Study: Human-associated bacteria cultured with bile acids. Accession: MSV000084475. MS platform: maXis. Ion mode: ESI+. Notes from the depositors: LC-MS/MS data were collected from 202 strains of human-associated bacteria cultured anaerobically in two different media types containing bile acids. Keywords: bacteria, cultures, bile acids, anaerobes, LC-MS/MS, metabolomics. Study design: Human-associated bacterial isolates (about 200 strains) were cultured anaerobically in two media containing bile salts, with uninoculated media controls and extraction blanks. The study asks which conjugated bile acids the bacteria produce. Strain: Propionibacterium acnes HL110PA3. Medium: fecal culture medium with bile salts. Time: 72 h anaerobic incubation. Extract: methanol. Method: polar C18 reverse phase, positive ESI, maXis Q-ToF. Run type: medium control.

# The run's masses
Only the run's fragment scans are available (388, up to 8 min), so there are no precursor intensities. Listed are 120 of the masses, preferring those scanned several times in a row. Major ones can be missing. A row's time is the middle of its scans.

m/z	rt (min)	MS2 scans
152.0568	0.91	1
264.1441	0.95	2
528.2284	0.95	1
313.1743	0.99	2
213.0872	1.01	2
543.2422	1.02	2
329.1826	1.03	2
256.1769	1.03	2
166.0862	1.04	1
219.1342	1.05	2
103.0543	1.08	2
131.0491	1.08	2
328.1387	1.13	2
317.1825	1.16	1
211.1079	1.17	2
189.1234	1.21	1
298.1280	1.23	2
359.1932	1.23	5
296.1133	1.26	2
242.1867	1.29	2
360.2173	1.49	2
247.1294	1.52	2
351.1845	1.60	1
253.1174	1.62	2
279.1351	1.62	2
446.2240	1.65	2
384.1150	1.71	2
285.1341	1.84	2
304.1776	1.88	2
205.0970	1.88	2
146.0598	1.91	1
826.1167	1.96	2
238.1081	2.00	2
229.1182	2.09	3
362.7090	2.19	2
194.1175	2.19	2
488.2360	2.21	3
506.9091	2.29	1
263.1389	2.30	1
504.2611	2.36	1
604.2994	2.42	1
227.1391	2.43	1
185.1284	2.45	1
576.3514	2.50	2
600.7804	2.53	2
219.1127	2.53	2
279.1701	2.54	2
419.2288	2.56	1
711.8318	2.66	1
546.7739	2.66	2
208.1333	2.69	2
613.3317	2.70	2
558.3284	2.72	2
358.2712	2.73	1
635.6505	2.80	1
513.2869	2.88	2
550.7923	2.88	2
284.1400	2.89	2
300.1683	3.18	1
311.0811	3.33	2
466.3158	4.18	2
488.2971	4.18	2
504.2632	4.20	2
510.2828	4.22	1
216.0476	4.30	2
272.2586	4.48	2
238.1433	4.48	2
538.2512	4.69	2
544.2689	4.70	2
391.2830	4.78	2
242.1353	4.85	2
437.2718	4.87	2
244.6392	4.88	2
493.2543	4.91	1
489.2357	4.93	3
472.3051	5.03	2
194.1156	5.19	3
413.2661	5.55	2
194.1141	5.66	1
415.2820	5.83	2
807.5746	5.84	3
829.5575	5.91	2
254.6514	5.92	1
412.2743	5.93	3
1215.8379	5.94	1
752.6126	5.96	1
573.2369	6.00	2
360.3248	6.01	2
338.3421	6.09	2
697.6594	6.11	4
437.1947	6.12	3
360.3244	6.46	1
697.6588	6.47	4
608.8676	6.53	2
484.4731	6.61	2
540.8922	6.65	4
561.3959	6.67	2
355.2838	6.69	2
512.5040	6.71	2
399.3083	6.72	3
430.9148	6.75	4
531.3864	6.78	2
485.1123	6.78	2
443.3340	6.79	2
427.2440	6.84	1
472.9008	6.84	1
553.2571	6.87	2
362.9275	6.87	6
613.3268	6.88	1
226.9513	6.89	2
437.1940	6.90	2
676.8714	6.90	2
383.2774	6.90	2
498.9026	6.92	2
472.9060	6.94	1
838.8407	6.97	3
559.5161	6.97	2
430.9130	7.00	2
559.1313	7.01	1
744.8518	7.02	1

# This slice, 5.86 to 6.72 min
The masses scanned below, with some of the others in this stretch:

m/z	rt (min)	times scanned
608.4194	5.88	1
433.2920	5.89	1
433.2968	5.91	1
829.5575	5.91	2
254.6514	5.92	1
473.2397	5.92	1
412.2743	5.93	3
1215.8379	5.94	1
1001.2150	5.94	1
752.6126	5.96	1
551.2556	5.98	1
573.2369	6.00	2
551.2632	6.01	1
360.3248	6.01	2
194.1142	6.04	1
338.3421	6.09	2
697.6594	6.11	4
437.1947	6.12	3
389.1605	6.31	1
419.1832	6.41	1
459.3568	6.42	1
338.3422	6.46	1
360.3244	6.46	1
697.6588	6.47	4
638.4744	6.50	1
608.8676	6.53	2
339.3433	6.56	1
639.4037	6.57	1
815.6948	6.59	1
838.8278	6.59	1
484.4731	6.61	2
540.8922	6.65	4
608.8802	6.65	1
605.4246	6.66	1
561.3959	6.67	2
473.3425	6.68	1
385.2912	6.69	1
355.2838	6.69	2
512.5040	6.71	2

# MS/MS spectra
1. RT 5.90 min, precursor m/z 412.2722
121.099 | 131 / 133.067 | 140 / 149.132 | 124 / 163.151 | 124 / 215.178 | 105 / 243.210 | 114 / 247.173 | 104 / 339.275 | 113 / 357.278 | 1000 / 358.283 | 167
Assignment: Ion formula probably C22H38NO6+. This scan alone may not settle the call. Much of the strong signal is not assigned to this ion.

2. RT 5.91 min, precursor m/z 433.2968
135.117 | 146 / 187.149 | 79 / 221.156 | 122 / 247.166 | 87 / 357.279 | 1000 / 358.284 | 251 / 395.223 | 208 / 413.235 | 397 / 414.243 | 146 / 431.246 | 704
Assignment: Peaks explained: 357.279 C24H37O2+, 187.149 C14H19+, 135.117 C10H15+. Ion formula probably C26H41O5+.

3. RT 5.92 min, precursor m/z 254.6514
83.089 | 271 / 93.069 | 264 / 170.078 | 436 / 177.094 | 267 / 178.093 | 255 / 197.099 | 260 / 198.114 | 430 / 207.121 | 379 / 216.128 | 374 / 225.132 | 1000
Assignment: Not annotated.

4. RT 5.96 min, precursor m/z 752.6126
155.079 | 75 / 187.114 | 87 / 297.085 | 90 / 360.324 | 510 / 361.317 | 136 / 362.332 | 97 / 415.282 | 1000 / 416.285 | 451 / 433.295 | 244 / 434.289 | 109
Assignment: Unknown.

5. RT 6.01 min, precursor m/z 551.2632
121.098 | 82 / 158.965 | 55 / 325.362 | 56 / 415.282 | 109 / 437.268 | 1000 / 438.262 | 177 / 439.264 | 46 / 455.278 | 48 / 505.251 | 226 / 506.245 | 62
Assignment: Ion formula probably C30H40NaO8+. This scan alone may not settle the call.

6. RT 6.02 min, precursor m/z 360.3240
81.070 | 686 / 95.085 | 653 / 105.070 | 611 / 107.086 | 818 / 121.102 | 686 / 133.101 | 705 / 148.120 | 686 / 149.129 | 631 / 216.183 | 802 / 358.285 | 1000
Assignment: Ion formula probably C24H42NO+. This scan alone may not settle the call. Much of the strong signal is not assigned to this ion.

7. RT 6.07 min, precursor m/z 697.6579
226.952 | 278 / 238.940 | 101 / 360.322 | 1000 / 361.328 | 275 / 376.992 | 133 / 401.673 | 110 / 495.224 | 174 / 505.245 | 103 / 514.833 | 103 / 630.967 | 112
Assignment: Ion formula probably C44H86N2NaO2+. This scan alone may not settle the call.

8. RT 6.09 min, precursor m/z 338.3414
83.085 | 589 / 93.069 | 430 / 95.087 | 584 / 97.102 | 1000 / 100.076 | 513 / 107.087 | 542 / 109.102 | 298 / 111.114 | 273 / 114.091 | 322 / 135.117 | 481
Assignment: C22H44NO+; most likely C22H43NO as [M+H]+. No structure assigned.

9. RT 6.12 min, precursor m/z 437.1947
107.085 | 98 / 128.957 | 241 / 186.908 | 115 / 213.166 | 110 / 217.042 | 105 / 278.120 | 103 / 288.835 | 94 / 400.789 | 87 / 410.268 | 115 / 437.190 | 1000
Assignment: Small ions: 107.085 C8H11+.

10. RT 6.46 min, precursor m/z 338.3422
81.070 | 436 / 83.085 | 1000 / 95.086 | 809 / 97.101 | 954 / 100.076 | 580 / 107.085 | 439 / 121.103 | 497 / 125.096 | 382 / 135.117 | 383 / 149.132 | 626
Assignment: C22H44NO+; most likely C22H43NO as [M+H]+. No structure assigned.

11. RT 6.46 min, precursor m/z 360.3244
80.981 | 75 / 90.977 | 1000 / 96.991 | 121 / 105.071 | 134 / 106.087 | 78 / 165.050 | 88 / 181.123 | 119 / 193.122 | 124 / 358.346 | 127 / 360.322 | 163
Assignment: Comes out with scan 10, and the two masses fit one molecule, C22H43NO, as [M+H]+ there and [M+Na]+ here. The ion is then C22H43NNaO+.

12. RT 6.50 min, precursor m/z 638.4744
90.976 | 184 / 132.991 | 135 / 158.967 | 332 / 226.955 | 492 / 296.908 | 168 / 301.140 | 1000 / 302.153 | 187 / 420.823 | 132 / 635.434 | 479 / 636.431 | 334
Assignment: Ion formula probably C33H69NO8P+. This scan alone may not settle the call. Much of the strong signal is not assigned to this ion.

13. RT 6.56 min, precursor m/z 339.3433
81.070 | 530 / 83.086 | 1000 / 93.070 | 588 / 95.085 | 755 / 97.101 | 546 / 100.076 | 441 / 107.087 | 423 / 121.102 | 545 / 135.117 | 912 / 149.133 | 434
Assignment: A weak lead: FA 22:1 amide, C22H43NO, [M+H]+. The selected precursor is its M+1 isotope peak.

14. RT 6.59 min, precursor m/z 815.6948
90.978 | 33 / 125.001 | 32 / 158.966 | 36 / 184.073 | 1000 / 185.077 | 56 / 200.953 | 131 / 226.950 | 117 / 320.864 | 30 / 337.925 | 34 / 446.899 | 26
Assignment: Likely the lipid SM 42:1;O2 (C47H95N2O6P, [M+H]+). This scan alone may not settle the call.

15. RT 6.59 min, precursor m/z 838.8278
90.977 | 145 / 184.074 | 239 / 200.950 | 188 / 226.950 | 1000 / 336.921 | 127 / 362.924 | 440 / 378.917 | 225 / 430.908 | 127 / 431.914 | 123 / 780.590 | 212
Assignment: Likely salt cluster ion: C9H8O17F12P2Na7+. This scan alone may not settle the call.

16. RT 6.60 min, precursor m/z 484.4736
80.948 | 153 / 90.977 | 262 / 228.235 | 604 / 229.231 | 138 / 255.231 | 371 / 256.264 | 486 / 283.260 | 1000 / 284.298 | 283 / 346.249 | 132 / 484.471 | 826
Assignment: The ion is C30H62NO3+. This scan alone may not settle the call. Much of the strong signal is not assigned to this ion.

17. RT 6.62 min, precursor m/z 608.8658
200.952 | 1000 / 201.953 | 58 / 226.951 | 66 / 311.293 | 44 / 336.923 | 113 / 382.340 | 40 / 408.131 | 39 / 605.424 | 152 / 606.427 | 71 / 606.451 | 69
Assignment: Likely inorganic or metal-containing ion. This scan alone may not settle the call.

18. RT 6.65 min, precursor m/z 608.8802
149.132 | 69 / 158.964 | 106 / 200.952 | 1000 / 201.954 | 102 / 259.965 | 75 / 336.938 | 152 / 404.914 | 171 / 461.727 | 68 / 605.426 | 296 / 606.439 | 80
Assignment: Likely inorganic or metal-containing ion. This scan alone may not settle the call.

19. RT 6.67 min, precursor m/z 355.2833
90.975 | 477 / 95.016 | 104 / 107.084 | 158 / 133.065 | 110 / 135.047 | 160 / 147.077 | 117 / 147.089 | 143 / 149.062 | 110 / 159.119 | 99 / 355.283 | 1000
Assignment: Ion formula probably C21H39O4+. This scan alone may not settle the call.

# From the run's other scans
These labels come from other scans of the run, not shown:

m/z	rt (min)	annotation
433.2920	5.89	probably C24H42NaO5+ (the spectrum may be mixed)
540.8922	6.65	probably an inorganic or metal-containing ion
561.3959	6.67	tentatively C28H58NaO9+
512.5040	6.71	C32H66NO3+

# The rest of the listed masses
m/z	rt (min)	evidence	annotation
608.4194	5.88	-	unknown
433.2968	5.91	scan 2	tentatively C26H41O5+
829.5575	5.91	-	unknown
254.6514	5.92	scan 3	unknown
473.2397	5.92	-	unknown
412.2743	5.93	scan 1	tentatively C22H38NO6+ (the spectrum may be mixed)
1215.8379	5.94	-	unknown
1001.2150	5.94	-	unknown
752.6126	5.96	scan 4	unknown
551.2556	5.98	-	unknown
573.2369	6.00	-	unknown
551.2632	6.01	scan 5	tentatively C30H40NaO8+
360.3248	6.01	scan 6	tentatively C24H42NO+ (the spectrum may be mixed)
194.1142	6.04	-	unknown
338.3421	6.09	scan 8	probably C22H43NO [M+H]+
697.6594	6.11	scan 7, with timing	probably [2M+Na]+ of the molecule that gives 338.3421 (C22H43NO)
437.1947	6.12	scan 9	unknown
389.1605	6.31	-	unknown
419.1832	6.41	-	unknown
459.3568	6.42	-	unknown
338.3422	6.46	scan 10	probably C22H43NO [M+H]+
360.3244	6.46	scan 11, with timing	probably [M+Na]+ of the molecule that gives 338.3422 (C22H43NO)
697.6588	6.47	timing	probably [2M+Na]+ of the molecule that gives 338.3422 (C22H43NO)
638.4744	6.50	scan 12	tentatively C33H69NO8P+ (the spectrum may be mixed)
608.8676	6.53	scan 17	probably an inorganic or metal-containing ion
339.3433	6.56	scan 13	perhaps an isotope peak of C22H44NO+
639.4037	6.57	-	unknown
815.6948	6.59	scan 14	likely SM 42:1;O2, C47H95N2O6P [M+H]+
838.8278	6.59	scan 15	probably a salt cluster ion
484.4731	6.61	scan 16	probably C30H62NO3+ (the spectrum may be mixed)
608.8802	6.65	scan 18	probably an inorganic or metal-containing ion
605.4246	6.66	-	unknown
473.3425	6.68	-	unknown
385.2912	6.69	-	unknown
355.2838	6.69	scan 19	tentatively C21H39O4+, in a PEG-type series, so probably a contaminant

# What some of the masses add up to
- At 6.09 min, 2 masses probably come from one molecule, C22H43NO: 338.3421 [M+H]+ and 697.6594 [2M+Na]+.
- At 6.46 min, 3 masses probably come from one molecule, C22H43NO: 338.3422 [M+H]+, 360.3244 [M+Na]+ and 697.6588 [2M+Na]+.